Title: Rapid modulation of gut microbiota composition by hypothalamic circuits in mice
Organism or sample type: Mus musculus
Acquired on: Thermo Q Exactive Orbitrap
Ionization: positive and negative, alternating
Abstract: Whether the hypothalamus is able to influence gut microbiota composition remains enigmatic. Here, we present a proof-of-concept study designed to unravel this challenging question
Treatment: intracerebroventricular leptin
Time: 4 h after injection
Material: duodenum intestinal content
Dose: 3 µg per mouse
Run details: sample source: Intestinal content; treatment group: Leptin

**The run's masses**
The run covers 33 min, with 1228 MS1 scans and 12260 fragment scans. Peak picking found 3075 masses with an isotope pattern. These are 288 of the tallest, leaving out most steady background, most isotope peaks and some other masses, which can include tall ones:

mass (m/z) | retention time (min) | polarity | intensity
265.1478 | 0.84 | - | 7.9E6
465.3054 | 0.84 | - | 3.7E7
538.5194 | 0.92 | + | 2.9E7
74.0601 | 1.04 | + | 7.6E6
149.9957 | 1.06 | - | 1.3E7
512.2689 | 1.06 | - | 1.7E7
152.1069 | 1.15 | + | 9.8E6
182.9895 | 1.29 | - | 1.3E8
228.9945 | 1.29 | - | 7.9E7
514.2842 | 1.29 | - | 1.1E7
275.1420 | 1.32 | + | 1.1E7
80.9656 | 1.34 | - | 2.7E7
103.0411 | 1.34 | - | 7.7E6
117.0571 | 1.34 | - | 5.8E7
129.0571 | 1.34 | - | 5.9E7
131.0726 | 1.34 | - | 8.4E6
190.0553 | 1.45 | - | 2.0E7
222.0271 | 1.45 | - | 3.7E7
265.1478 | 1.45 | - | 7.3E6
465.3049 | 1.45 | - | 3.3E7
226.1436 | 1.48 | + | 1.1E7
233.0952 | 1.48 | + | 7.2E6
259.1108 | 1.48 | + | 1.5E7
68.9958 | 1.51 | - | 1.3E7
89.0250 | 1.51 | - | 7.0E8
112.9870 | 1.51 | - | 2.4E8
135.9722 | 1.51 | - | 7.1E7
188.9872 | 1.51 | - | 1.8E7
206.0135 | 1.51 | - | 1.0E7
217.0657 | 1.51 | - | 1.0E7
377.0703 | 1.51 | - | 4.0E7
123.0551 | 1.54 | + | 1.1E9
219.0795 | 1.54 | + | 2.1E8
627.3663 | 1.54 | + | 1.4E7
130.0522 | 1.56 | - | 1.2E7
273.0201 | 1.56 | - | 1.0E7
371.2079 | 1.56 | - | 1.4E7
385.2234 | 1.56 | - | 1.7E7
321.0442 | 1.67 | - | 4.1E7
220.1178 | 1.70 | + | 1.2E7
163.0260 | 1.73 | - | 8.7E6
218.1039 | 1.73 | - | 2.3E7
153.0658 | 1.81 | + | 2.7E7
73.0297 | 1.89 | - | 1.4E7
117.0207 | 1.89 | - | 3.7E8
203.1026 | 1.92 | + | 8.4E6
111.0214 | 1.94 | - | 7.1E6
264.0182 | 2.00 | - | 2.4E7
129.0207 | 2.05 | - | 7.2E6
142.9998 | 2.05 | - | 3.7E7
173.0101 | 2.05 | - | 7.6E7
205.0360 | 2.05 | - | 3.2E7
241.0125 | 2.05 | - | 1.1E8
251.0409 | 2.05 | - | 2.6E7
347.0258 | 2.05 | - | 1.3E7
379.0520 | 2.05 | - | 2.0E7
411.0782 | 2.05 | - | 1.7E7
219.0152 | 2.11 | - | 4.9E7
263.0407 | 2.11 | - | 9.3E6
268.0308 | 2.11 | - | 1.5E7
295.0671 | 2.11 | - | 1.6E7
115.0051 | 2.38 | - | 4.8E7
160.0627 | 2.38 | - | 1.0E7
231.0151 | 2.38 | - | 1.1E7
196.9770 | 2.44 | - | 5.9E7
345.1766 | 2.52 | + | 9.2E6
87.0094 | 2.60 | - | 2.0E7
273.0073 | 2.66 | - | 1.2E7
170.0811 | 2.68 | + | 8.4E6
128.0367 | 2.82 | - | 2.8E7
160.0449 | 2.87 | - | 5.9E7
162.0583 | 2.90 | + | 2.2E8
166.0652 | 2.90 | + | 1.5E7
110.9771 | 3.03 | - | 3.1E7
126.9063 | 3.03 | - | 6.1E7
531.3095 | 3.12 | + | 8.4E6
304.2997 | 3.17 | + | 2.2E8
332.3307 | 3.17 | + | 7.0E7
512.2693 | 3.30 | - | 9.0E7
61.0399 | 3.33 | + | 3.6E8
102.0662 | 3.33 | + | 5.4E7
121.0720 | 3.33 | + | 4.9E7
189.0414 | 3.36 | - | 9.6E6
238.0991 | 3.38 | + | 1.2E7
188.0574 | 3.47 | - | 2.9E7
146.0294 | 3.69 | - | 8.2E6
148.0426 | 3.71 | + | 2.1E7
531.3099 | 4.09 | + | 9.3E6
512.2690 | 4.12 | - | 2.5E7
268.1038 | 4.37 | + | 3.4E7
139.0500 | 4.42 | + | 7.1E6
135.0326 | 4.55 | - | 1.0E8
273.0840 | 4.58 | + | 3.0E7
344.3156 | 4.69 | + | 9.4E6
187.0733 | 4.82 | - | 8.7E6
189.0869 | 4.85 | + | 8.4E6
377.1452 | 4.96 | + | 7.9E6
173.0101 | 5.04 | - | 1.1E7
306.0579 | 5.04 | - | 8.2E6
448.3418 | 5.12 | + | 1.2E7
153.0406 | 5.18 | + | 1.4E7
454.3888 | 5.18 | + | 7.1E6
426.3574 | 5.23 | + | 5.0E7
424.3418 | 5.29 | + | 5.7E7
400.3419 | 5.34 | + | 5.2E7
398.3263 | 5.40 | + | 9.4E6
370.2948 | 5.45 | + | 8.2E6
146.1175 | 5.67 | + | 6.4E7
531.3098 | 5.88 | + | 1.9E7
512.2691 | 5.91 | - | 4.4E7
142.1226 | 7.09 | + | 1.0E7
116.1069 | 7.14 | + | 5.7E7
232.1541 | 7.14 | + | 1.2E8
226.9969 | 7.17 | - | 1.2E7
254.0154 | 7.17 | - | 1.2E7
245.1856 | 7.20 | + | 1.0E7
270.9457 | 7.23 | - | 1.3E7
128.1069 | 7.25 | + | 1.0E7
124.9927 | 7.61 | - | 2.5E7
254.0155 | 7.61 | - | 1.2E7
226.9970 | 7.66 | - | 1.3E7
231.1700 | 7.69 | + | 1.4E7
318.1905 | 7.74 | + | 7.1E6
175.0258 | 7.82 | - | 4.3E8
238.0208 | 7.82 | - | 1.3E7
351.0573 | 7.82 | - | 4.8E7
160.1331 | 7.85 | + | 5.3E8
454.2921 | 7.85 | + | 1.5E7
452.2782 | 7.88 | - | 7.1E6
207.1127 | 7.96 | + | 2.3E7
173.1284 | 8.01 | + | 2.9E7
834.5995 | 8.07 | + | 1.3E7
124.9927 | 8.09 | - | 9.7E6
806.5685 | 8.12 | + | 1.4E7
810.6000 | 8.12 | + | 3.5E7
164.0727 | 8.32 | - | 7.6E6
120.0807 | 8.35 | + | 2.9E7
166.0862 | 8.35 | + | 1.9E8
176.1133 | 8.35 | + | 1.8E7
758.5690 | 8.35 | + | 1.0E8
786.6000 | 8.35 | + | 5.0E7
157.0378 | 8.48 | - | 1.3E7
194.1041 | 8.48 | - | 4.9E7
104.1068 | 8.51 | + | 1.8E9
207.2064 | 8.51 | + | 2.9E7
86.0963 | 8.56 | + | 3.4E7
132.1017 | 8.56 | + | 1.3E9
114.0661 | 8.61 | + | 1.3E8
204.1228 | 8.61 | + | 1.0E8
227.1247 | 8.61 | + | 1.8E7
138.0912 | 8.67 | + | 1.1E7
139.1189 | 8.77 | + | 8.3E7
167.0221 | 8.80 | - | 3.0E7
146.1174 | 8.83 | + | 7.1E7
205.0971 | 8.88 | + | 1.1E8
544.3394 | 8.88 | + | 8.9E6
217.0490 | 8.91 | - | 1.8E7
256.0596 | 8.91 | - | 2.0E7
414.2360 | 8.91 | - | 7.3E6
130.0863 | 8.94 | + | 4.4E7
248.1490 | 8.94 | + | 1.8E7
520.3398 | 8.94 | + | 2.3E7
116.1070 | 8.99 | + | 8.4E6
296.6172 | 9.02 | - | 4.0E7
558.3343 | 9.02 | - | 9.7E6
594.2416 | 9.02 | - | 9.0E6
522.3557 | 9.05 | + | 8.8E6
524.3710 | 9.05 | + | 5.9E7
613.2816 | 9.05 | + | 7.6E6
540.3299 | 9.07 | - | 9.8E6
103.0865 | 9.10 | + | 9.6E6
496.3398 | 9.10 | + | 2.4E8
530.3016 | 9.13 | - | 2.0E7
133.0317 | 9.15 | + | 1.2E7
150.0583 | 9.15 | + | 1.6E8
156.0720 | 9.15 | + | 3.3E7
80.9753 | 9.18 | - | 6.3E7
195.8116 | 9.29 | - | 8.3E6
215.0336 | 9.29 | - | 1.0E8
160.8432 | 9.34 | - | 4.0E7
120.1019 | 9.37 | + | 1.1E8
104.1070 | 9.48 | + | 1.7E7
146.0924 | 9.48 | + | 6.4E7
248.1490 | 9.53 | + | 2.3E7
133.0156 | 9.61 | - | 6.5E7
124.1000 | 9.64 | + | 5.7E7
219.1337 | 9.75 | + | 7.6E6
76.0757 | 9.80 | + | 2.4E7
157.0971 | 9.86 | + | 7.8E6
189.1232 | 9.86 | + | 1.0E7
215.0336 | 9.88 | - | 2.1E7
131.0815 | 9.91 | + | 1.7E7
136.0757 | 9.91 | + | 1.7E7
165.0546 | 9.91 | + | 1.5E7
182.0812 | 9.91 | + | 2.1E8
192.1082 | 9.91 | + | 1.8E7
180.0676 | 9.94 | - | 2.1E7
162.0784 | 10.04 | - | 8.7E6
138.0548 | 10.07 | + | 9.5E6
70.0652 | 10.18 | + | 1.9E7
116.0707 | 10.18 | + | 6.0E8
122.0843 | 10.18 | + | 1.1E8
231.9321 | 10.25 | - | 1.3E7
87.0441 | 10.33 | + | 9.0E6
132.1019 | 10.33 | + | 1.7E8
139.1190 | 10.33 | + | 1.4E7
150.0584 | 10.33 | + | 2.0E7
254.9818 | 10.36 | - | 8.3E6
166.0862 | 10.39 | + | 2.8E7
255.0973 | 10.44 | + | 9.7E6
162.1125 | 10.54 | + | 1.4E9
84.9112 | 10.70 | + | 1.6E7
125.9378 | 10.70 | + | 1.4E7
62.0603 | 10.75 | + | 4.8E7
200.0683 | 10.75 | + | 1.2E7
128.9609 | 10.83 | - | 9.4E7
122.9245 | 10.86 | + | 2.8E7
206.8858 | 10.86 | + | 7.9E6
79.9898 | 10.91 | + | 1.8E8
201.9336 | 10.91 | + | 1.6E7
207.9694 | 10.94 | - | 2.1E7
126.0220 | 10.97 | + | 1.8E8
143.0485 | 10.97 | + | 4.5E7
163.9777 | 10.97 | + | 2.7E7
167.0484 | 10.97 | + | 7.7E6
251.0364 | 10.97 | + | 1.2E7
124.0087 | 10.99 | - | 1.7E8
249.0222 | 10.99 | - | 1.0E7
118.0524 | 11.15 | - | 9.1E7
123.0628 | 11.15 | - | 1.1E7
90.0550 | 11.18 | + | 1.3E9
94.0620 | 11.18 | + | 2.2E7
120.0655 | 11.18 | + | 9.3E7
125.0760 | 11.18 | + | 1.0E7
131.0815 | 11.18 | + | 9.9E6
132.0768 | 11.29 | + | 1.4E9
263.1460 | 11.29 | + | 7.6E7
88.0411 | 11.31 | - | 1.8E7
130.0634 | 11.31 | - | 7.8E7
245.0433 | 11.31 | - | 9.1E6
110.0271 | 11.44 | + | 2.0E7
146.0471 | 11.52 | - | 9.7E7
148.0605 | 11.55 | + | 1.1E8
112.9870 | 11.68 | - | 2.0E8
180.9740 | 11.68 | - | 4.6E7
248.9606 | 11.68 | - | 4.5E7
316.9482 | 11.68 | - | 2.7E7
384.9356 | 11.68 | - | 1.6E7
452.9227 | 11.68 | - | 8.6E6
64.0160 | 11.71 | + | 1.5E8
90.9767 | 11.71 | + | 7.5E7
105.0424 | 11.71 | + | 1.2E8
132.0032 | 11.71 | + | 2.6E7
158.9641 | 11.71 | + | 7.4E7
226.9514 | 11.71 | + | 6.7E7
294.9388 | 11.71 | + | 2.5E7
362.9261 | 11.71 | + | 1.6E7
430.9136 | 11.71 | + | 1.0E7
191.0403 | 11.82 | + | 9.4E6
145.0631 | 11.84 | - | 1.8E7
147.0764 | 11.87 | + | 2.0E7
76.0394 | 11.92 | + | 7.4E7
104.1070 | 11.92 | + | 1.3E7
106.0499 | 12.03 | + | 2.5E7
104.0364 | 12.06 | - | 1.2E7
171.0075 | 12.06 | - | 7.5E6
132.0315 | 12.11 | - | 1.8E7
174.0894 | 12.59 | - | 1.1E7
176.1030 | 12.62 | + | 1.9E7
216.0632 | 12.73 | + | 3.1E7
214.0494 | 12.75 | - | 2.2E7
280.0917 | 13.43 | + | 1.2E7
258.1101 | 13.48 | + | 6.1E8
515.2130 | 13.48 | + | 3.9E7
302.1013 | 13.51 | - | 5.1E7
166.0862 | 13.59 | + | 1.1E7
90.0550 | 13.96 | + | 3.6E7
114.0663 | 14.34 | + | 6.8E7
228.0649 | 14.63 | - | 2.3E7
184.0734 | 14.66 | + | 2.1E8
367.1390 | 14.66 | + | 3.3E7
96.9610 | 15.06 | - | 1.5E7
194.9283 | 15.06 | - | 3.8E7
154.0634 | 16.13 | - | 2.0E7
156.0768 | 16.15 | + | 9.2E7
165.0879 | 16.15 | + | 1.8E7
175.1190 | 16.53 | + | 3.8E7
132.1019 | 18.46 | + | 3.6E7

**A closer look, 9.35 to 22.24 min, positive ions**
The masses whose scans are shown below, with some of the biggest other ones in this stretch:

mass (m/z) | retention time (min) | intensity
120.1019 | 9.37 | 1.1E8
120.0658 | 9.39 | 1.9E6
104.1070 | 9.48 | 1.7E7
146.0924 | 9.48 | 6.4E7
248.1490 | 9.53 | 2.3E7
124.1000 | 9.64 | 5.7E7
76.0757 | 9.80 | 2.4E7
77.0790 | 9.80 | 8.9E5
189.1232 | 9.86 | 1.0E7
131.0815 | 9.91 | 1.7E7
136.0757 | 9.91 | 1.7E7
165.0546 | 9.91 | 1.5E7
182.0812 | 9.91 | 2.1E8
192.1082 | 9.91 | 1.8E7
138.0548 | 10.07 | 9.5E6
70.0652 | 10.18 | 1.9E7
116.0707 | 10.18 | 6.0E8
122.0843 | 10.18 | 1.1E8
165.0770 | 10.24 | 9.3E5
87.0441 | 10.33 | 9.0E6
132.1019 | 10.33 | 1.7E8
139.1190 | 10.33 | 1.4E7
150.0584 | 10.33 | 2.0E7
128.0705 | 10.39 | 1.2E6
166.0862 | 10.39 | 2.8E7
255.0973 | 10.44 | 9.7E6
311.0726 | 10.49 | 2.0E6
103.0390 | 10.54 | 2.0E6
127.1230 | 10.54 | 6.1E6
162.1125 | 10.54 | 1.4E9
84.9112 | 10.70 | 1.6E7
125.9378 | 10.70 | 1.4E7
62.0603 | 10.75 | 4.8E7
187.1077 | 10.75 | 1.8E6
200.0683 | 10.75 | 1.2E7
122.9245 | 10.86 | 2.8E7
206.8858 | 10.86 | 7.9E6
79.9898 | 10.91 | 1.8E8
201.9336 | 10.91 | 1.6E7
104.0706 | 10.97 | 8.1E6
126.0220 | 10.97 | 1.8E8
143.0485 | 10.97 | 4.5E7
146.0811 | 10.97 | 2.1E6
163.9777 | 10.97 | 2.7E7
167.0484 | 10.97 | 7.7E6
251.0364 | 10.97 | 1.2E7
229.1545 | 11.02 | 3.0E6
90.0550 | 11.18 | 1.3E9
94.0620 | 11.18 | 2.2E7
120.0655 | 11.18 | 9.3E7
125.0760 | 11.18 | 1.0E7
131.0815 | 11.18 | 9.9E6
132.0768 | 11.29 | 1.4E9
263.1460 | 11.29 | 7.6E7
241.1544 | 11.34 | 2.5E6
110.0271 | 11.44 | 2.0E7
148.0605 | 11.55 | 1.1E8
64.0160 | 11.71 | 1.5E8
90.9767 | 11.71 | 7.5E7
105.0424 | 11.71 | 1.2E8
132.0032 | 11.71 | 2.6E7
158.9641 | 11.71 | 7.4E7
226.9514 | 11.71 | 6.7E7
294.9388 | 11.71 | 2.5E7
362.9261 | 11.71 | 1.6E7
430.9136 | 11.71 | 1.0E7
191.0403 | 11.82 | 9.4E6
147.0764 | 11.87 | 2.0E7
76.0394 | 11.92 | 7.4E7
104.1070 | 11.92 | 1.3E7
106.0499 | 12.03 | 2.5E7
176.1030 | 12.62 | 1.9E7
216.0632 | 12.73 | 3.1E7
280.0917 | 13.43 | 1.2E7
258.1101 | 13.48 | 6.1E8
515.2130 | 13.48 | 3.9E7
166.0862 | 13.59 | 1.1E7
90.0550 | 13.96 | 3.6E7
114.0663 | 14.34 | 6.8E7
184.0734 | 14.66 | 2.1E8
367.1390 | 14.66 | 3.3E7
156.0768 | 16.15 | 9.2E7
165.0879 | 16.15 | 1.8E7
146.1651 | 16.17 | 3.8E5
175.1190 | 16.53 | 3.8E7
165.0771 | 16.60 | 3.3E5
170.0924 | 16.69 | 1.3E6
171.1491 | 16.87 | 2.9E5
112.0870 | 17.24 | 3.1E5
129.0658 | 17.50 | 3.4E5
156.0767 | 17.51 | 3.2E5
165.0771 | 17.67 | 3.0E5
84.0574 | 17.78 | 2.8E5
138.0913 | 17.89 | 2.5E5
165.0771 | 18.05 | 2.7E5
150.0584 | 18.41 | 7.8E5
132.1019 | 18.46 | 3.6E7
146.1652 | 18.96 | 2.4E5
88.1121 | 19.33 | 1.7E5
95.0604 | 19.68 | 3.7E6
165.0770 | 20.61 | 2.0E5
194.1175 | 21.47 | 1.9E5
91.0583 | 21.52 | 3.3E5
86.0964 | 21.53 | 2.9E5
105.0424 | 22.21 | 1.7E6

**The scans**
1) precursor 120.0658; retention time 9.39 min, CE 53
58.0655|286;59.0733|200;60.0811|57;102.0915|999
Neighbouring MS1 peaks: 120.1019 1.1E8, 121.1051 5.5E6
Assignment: Likely formula C4H9NO3 ([M+H]+, ion C4H10NO3+). The spectrum may be mixed.

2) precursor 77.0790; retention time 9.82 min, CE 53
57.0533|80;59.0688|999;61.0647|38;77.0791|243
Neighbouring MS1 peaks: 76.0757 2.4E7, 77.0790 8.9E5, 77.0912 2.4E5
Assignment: Losses from the precursor: H2O to 59.0688. The ion is C3H10NO+. The selected precursor is its M+1 isotope peak.

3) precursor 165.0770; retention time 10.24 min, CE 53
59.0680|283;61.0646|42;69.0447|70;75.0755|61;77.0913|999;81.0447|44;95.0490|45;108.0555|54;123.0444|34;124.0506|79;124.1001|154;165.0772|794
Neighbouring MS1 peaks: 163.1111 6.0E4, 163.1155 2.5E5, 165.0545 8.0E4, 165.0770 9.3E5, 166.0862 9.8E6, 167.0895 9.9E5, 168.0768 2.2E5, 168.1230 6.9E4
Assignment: Assigned product ions: 124.0506 C5H6N3O+, 108.0555 C5H6N3+, 81.0447 C4H5N2+, 69.0447 C3H5N2+. Likely formula C7H8N4O ([M+H]+, ion C7H9N4O+). Much of the strong signal is not assigned to this ion.

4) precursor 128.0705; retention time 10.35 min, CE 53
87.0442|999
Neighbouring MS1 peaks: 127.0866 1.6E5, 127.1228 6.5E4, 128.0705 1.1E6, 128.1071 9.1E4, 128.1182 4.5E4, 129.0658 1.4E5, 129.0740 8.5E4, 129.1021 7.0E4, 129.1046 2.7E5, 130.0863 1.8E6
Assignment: The ion is C6H10NO2+. (p = 1.00)

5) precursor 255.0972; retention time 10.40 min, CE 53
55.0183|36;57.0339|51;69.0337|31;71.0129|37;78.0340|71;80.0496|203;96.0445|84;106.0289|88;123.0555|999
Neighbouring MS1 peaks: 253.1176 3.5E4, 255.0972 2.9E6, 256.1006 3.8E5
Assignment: Fragments: 123.0555 C6H7N2O+, 106.0289 C6H4NO+, 96.0445 C5H6NO+, 80.0496 C5H6N+, 78.0340 C5H4N+, 57.0339 C3H5O+. [M]+, C11H15N2O5, NC(=O)c1ccc[n+](C2OC(CO)C(O)C2O)c1, Nicotinamide riboside [level 2]. Belongs to Organic oxygen compounds / Organooxygen compounds.

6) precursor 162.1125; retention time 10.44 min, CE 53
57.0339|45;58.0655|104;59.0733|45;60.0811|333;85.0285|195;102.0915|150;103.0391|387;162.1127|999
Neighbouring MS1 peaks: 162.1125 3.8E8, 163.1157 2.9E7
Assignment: Peaks explained: 103.0391 C4H7O3+, 102.0915 C5H12NO+, 85.0285 C4H5O2+, 60.0811 C3H10N+. The ion is C7H16NO3+. (p = 1.00)

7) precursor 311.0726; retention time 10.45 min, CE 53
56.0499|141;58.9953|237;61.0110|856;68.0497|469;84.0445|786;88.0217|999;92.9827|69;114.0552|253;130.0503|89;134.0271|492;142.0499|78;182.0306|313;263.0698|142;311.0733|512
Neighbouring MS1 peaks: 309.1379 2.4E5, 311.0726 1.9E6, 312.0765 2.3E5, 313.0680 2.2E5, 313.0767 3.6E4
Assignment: Peaks explained: 182.0306 C5H12NO2S2+, 134.0271 C4H8NO2S+, 88.0217 C3H6NS+, 84.0445 C4H6NO+, 68.0497 C4H6N+, 61.0110 C2H5S+. Likely formula C10H18N2O5S2 ([M+H]+, ion C10H19N2O5S2+). (p = 0.85).
Chance of each structure for C10H18N2O5S2 [M+H]+: CSCSCC(NC(=O)CCC(N)C(=O)O)C(=O)O (in silico) 0.22; none of these 0.78

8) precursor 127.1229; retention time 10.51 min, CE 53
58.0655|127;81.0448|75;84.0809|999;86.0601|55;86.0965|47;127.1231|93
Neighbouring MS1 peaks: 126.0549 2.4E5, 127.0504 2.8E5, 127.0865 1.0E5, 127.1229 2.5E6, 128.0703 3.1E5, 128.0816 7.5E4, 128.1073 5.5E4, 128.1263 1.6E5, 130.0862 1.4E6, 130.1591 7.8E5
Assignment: Likely formula C7H14N2 ([M+H]+, ion C7H15N2+). (p = 0.72)

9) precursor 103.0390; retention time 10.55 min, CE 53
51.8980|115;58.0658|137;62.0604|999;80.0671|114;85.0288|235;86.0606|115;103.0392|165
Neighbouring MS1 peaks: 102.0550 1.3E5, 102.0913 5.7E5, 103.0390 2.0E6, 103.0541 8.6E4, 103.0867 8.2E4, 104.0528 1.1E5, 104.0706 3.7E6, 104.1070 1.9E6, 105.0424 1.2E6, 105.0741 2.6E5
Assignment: Comes out with scan 6, whose fragments include this mass, so it may be a piece broken off in the ion source. Going by this scan only: Losses from the precursor: H2O to 85.0288. The ion is C4H7O3+. A better scan would help confirm this. Much of the strong signal is not assigned to this ion.

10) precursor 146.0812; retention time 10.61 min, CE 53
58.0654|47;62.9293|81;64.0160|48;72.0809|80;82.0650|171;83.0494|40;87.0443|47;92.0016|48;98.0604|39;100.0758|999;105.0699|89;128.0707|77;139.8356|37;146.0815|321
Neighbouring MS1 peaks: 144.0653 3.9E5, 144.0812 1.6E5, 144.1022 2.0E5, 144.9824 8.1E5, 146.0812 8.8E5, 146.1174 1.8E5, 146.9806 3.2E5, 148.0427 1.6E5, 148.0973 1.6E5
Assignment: Peaks explained: 100.0758 C5H10NO+, 82.0650 C5H8N+. Likely formula C6H11NO3 ([M+H]+, ion C6H12NO3+). (p = 0.98) Likely class: Carboxylic acids and derivatives.

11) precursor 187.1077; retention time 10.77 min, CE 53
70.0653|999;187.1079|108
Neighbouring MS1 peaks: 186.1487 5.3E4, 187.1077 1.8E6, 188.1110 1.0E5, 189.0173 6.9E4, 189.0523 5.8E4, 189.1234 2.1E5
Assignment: Likely formula C8H14N2O3 ([M+H]+, ion C8H15N2O3+). (p = 0.99).
Chance of each structure for C8H14N2O3 [M+H]+: H-pro-ala-oh, CC(NC(=O)C1CCCN1)C(=O)O 0.12; none of these 0.88

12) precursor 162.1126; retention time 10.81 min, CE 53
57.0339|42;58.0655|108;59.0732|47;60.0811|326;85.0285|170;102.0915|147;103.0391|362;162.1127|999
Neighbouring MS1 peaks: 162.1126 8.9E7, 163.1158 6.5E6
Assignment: Peaks explained: 103.0391 C4H7O3+, 102.0915 C5H12NO+, 85.0285 C4H5O2+, 60.0811 C3H10N+. The ion is C7H16NO3+. (p = 1.00) Likely class: Organonitrogen compounds.

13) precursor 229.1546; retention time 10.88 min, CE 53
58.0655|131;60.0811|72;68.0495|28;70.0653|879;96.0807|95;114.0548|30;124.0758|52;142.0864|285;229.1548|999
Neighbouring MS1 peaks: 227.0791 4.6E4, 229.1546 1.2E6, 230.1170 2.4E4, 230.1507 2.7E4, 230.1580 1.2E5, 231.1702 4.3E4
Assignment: The ion is C11H21N2O3+. (p = 0.99) Likely class: Carboxylic acids and derivatives.

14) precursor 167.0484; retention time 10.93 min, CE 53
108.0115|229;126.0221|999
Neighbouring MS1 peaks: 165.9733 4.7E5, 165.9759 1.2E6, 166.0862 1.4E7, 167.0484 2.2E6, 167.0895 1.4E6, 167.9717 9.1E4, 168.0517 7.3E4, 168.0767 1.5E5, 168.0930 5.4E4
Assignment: Peaks explained: 126.0221 C2H8NO3S+, 108.0115 C2H6NO2S+. The ion is C4H11N2O3S+. (p = 0.99) Likely class: Organic sulfonic acids and derivatives.

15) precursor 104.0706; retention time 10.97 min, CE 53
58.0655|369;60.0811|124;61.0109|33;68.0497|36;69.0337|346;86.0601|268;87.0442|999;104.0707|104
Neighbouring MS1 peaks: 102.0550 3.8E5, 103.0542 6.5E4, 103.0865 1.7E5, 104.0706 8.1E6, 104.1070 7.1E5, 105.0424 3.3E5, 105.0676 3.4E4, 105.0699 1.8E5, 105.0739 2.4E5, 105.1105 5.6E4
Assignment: The precursor loses H3N (ammonia) to 87.0442, H2O (water) to 86.0601, H4O2 (two waters) to 68.0497. [M+H]+ of gamma-Aminobutyric acid (C4H9NO2); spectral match. NCCCC(=O)O The isomer 3-aminoisobutanoic acid (CC(CN)C(=O)O) fits about as well.

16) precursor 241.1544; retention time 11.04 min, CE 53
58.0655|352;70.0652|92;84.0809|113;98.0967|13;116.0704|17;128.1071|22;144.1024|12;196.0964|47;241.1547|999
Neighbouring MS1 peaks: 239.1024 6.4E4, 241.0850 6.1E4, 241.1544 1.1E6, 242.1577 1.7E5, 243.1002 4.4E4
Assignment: The ion is C12H21N2O3+. (p = 1.00) Likely class: Carboxylic acids and derivatives.

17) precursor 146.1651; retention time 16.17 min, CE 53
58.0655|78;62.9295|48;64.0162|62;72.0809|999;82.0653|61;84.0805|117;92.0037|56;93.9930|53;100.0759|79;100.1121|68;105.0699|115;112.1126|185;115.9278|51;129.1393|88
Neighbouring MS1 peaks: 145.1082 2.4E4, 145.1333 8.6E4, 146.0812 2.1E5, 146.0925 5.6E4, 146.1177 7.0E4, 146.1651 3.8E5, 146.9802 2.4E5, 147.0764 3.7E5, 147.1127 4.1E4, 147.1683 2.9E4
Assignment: Likely formula C7H19N3 ([M+H]+, ion C7H20N3+). (p = 0.90). Likely class: Organonitrogen compounds. A better scan would help confirm this.
Chance of each structure for C7H19N3 [M+H]+: spermidine, NCCCCNCCCN 0.24; none of these 0.76

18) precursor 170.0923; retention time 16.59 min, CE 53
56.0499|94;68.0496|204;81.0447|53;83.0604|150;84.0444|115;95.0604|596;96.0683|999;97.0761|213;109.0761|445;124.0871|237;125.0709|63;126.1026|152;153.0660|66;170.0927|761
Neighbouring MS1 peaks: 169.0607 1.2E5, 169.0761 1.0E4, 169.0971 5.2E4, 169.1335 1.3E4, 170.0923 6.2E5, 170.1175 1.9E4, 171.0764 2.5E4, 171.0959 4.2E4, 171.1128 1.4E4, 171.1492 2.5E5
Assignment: Losses from the precursor: CO2 to 126.1026, CH2O2 to 124.0871, C2H5NO2 to 95.0604. Fragments: 126.1026 C6H12N3+, 124.0871 C6H10N3+, 109.0761 C6H9N2+, 97.0761 C5H9N2+, 95.0604 C5H7N2+, 68.0496 C4H6N+. Likely 3-methylhistidine, Cn1cncc1CC(N)C(=O)O (C7H11N3O2, [M+H]+). (p = 0.74). Likely class: Carboxylic acids and derivatives.
Chance of each structure for C7H11N3O2 [M+H]+: 3-methylhistidine, Cn1cncc1CC(N)C(=O)O 0.74; 1-Methyl-L-histidine, Cn1cnc(CC(N)C(=O)O)c1 0.05; none of these 0.21

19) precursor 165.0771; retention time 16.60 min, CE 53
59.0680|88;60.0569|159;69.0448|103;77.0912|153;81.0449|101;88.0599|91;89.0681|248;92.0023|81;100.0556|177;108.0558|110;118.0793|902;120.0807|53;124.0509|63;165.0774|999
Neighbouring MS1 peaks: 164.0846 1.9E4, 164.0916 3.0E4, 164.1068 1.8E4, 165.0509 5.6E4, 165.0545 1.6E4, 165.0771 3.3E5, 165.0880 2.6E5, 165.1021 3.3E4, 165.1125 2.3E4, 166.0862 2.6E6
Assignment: Tentative composition C7H9N4O+. The call may need more than this one scan. The spectrum may be mixed.

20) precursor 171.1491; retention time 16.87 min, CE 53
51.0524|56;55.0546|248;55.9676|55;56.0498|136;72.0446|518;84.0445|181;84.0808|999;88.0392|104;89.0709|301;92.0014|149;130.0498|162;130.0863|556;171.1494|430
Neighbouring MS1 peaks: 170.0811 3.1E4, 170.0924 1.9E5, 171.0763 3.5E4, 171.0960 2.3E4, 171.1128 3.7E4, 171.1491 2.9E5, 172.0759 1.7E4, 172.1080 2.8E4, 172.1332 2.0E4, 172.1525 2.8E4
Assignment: Fragment formulas: 89.0709 C3H9N2O+, 84.0808 C5H10N+, 72.0446 C3H6NO+, 55.0546 C4H7+. Likely formula C9H18N2O ([M+H]+, ion C9H19N2O+). (p = 0.71).
Chance of each structure for C9H18N2O [M+H]+: 3-Cyclohexyl-1,1-dimethylurea, CN(C)C(=O)NC1CCCCC1 0.11; none of these 0.89

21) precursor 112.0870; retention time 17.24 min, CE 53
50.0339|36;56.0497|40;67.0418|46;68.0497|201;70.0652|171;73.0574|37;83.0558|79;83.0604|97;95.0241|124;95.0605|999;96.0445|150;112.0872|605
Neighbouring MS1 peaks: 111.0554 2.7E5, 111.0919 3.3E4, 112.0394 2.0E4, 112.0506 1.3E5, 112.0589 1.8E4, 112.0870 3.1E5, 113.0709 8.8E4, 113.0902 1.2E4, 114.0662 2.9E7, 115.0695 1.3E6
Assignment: Losses from the precursor: NH3 to 95.0605. Assigned product ions: 95.0605 C5H7N2+, 68.0497 C4H6N+. [M+H]+ of C5H9N3; probably Histamine, NCCc1c[nH]cn1 or a near isomer. (p = 0.89). Likely class: Organonitrogen compounds.
Chance of each structure for C5H9N3 [M+H]+: Histamine, NCCc1c[nH]cn1 0.46; none of these 0.54

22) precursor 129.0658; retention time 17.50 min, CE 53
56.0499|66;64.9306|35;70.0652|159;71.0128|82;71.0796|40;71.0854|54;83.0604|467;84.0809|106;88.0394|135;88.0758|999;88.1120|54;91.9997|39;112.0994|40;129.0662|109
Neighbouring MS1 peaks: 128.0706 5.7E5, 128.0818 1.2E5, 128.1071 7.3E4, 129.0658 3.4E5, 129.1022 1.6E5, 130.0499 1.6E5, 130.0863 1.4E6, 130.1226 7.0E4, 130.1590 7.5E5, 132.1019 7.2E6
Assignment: Losses from the precursor: CH2O2 to 83.0604. Likely formula C5H8N2O2 ([M+H]+, ion C5H9N2O2+). Much of the strong signal is not assigned to this ion.

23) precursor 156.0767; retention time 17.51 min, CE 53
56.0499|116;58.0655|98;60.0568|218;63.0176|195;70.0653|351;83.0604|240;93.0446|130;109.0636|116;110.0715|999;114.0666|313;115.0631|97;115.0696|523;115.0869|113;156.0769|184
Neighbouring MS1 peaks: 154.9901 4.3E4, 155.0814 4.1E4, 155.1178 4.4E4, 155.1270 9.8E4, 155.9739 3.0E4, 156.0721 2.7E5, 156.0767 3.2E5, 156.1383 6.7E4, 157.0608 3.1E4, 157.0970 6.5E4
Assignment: Losses from the precursor: C2H2O to 114.0666, CH2O2 to 110.0715. Peaks explained: 110.0715 C5H8N3+, 70.0653 C4H8N+. Tentatively histidine, NC(Cc1c[nH]cn1)C(=O)O (C6H9N3O2, [M+H]+). (p = 0.50) Likely class: Carboxylic acids and derivatives. The spectrum may be mixed.
Chance of each structure for C6H9N3O2 [M+H]+: histidine, NC(Cc1c[nH]cn1)C(=O)O 0.50; [1-amino-2-(1H-imidazol-5-yl)ethyl] formate, NC(Cc1cnc[nH]1)OC=O 0.05; none of these 0.45

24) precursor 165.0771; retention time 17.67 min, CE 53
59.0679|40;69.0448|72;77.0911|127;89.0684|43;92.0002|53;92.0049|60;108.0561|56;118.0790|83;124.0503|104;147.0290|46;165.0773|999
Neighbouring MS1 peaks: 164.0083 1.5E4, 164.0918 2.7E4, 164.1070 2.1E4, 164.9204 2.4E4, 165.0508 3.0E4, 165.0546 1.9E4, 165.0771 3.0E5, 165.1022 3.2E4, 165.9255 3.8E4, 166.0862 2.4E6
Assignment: The ion is C7H9N4O+. A better scan would help confirm this.

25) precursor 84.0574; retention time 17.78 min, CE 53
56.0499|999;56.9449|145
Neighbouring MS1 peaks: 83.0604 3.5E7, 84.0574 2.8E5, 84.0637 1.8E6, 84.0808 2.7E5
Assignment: Likely formula C3H5N3 ([M+H]+, ion C3H6N3+). The spectrum may be mixed.

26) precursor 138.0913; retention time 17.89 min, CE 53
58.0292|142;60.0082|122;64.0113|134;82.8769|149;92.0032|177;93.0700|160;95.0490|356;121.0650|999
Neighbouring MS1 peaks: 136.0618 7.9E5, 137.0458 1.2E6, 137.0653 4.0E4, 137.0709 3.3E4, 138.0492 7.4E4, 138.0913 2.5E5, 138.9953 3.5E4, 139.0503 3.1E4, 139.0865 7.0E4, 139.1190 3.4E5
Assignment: Losses from the precursor: NH3 to 121.0650, CH3NO to 93.0700. Peaks explained: 121.0650 C8H9O+, 95.0490 C6H7O+, 93.0700 C7H9+, 58.0292 C2H4NO+. Tentatively Tyramine, NCCc1ccc(O)cc1 (C8H11NO, [M+H]+). (p = 0.52).
Chance of each structure for C8H11NO [M+H]+: Tyramine, NCCc1ccc(O)cc1 0.52; Phenoxyethylamine, NCCOc1ccccc1 0.08; none of these 0.40

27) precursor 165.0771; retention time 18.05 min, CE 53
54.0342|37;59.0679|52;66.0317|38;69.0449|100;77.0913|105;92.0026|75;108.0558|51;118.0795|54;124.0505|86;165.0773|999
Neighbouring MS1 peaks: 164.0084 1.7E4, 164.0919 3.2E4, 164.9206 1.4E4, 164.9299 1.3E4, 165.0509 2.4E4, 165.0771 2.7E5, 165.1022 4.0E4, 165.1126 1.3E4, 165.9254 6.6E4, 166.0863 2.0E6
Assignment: The ion is C7H9N4O+.

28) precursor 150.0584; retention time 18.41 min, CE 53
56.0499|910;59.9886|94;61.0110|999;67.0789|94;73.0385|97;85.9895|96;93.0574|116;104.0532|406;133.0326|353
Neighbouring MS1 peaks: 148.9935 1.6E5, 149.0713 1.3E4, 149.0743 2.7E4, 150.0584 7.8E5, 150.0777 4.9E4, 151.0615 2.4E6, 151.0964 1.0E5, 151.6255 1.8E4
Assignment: Losses from the precursor: NH3 to 133.0326, CH2O2 to 104.0532. By mass alone: 56.0499 C3H6N+. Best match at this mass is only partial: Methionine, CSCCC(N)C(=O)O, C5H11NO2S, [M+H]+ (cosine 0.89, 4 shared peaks).

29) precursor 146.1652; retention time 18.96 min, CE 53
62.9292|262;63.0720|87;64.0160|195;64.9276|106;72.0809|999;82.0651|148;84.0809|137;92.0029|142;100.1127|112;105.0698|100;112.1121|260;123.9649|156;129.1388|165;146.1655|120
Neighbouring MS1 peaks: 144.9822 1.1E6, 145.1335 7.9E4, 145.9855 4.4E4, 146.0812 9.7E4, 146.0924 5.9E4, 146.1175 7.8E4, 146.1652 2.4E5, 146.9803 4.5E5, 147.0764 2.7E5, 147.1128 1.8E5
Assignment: Assigned ions: 129.1388 C7H17N2+, 100.1127 C6H14N+, 72.0809 C4H10N+. Likely formula C7H19N3 ([M+H]+, ion C7H20N3+). The spectrum may be mixed.

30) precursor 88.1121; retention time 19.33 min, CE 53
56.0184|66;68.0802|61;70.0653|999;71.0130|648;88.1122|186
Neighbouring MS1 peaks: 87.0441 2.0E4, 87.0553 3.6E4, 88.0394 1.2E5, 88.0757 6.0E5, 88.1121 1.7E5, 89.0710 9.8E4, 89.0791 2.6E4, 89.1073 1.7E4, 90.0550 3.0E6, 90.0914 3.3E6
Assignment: Tentative composition C5H14N+. The spectrum may be mixed.

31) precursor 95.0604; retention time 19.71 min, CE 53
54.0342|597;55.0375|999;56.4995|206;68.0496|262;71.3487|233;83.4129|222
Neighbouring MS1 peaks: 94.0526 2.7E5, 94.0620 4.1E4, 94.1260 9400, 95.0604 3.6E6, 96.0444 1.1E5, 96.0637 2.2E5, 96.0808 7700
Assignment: Losses from the precursor: HCN to 68.0496. Peaks explained: 68.0496 C4H6N+, 54.0342 C3H4N+. The ion is C5H7N2+. Much of the strong signal is not assigned to this ion.

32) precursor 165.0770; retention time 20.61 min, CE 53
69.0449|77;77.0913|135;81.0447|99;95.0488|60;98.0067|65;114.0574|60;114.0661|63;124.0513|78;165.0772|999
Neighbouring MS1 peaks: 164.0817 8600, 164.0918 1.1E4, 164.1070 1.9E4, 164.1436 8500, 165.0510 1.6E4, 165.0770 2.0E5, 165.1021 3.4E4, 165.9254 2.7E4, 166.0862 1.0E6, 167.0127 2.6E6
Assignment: Fragment formulas: 124.0513 C5H6N3O+, 81.0447 C4H5N2+, 69.0449 C3H5N2+. Tentative composition C7H9N4O+.

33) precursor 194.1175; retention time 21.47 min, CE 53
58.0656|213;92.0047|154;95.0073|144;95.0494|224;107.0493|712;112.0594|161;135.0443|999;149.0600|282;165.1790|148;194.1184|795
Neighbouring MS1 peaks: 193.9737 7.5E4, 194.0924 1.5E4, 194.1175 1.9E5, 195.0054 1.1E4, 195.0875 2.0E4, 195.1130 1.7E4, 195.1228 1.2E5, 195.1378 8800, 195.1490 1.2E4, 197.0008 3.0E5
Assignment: Losses from the precursor: C2H7N to 149.0600, C3H9N to 135.0443. By mass alone: 107.0493 C7H7O+, 95.0494 C6H7O+, 58.0656 C3H8N+.

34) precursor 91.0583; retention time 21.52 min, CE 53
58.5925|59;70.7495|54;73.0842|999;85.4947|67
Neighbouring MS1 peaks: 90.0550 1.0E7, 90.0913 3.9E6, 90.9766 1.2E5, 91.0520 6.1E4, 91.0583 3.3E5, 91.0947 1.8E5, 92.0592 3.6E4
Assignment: The ion is C3H8NO2+. The selected precursor is its M+1 isotope peak. The spectrum may be mixed.

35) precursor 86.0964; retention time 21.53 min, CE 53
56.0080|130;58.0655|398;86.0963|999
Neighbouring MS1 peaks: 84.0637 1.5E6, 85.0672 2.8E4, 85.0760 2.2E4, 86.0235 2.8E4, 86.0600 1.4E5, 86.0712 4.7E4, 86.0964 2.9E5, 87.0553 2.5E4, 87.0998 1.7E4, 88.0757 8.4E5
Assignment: Losses from the precursor: C2H4 to 58.0655. Likely formula C5H11N ([M+H]+, ion C5H12N+). A better scan would help confirm this. (p = 0.81).
Chance of each structure for C5H11N [M+H]+: Piperidine, C1CCNCC1 0.32; none of these 0.68

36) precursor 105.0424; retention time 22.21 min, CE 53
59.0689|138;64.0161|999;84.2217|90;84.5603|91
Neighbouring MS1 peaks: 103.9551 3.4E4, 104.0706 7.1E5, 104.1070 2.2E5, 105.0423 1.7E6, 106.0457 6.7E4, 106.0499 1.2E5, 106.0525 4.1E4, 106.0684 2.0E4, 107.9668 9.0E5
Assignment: Tentative composition C4H6N2Na+. (p = 0.65)

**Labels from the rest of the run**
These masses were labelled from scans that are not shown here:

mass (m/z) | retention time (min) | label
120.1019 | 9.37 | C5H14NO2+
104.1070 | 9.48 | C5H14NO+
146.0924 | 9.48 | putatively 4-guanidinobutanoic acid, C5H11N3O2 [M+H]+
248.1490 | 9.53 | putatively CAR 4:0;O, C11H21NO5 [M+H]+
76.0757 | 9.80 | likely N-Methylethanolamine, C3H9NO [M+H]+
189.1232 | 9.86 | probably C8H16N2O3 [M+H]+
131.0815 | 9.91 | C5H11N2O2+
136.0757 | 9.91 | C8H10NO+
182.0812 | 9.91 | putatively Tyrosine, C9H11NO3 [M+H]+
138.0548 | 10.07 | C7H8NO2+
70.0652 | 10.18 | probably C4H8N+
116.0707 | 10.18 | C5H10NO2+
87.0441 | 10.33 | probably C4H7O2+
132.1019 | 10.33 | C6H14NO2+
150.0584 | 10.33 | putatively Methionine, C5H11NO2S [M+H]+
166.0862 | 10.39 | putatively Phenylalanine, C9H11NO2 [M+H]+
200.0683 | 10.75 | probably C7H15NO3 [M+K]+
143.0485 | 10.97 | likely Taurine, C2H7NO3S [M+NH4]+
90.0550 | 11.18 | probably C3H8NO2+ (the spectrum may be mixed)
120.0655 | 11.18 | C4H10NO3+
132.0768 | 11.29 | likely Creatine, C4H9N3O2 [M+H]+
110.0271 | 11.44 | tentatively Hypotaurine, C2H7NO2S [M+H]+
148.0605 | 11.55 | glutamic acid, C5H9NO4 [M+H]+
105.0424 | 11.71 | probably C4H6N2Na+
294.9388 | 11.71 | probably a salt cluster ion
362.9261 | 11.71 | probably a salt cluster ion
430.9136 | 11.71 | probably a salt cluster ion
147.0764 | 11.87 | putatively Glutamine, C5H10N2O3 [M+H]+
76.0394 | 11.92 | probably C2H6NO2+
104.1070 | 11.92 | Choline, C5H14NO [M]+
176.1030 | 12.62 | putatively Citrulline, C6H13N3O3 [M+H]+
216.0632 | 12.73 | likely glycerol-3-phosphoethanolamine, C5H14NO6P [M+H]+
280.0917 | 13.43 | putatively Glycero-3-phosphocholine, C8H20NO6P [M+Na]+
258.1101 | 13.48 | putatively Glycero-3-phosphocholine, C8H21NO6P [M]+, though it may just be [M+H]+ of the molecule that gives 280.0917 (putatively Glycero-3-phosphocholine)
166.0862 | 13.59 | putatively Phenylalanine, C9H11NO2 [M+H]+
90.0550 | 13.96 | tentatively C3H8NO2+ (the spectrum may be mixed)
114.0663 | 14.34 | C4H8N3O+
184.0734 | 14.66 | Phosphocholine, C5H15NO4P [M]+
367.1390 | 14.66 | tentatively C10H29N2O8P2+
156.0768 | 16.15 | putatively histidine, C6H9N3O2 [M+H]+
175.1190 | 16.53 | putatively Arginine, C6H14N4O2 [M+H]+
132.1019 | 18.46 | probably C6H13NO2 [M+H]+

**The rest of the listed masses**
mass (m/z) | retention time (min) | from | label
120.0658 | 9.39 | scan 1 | probably C4H9NO3 [M+H]+ (the spectrum may be mixed)
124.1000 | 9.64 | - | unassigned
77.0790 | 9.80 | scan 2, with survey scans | probably an isotope peak of 76.0757
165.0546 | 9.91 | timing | probably [M+H-NH3]+ of the molecule that gives 182.0812 (putatively Tyrosine)
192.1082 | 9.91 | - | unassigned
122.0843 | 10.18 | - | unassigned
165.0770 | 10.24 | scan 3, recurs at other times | probably C7H8N4O [M+H]+ (the spectrum may be mixed) (perhaps background, or a peak's tail)
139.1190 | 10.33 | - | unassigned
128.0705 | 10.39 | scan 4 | C6H10NO2+
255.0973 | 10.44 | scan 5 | putatively Nicotinamide riboside, C11H15N2O5 [M]+
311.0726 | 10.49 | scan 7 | probably C10H18N2O5S2 [M+H]+
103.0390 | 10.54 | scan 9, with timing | C4H7O3+, probably an in-source fragment of the molecule that gives 162.1125 (C7H16NO3+)
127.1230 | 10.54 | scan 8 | probably C7H14N2 [M+H]+
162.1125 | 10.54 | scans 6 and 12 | C7H16NO3+
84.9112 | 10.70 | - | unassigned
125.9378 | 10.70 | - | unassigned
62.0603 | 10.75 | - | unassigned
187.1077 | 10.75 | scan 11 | probably C8H14N2O3 [M+H]+
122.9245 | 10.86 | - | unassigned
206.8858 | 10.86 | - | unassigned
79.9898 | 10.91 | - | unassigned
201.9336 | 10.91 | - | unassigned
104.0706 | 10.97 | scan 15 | putatively gamma-Aminobutyric acid or an isomer, C4H9NO2 [M+H]+
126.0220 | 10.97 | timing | probably [M+H]+ of the molecule that gives 143.0485 (likely Taurine)
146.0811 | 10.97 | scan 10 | probably C6H11NO3 [M+H]+
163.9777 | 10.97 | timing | probably [M+K]+ of the molecule that gives 143.0485 (likely Taurine)
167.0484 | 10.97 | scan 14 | C4H11N2O3S+
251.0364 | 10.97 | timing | probably [2M+H]+ of the molecule that gives 143.0485 (likely Taurine)
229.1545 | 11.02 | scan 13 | C11H21N2O3+
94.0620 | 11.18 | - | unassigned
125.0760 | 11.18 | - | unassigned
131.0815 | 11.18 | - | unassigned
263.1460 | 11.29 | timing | probably [2M+H]+ of the molecule that gives 132.0768 (likely Creatine)
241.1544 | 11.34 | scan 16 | C12H21N2O3+
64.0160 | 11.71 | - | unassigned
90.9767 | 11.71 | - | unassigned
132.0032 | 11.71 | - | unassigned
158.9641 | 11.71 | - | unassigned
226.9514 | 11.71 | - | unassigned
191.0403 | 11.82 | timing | probably [M+2Na-H]+ of the molecule that gives 147.0764 (putatively Glutamine)
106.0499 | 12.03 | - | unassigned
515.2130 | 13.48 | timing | probably [2M+H]+ of the molecule that gives 280.0917 (putatively Glycero-3-phosphocholine)
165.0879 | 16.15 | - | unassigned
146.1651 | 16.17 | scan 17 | probably C7H19N3 [M+H]+
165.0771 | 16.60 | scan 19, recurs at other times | tentatively C7H9N4O+ (the spectrum may be mixed) (perhaps background, or a peak's tail)
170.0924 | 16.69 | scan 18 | likely 3-methylhistidine, C7H11N3O2 [M+H]+
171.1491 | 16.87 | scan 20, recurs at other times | probably C9H18N2O [M+H]+ (perhaps background, or a peak's tail)
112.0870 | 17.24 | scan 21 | likely Histamine or an isomer, C5H9N3 [M+H]+
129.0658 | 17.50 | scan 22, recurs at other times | probably C5H8N2O2 [M+H]+ (the spectrum may be mixed) (perhaps background, or a peak's tail)
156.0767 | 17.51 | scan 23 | tentatively histidine, C6H9N3O2 [M+H]+ (the spectrum may be mixed)
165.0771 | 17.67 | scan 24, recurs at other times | probably C7H9N4O+ (perhaps background, or a peak's tail)
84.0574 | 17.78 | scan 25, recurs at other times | probably C3H5N3 [M+H]+ (the spectrum may be mixed) (perhaps background, or a peak's tail)
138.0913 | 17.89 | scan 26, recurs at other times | tentatively Tyramine, C8H11NO [M+H]+ (perhaps background, or a peak's tail)
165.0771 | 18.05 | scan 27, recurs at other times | probably C7H9N4O+ (perhaps background, or a peak's tail)
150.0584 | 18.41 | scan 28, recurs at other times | unassigned (perhaps background, or a peak's tail)
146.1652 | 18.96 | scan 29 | probably C7H19N3 [M+H]+ (the spectrum may be mixed)
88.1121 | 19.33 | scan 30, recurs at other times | tentatively C5H14N+ (the spectrum may be mixed) (perhaps background, or a peak's tail)
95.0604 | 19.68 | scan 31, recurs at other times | probably C5H7N2+ (the spectrum may be mixed) (perhaps background, or a peak's tail)
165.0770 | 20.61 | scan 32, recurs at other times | tentatively C7H9N4O+ (perhaps background, or a peak's tail)
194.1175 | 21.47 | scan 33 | unassigned
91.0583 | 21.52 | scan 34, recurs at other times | perhaps an isotope peak of C3H8NO2+ (perhaps background, or a peak's tail)
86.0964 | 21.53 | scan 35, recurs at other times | probably C5H11N [M+H]+ (perhaps background, or a peak's tail)
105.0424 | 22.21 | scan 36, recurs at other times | tentatively C4H6N2Na+ (perhaps background, or a peak's tail)

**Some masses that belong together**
- At 9.91 min, 2 masses probably come from one molecule, putatively Tyrosine (C9H11NO3): 182.0812 [M+H]+ and 165.0546 [M+H-NH3]+.
- At 10.97 min, 4 masses probably come from one molecule, likely Taurine (C2H7NO3S): 143.0485 [M+NH4]+, 126.0220 [M+H]+, 163.9777 [M+K]+ and 251.0364 [2M+H]+.
- At 11.29 min, 2 masses probably come from one molecule, likely Creatine (C4H9N3O2): 132.0768 [M+H]+ and 263.1460 [2M+H]+.
- At 11.87 min, 2 masses probably come from one molecule, putatively Glutamine (C5H10N2O3): 147.0764 [M+H]+ and 191.0403 [M+2Na-H]+.
- At 13.43 min, 2 masses probably come from one molecule, putatively Glycero-3-phosphocholine (C8H20NO6P): 280.0917 [M+Na]+ and 515.2130 [2M+H]+.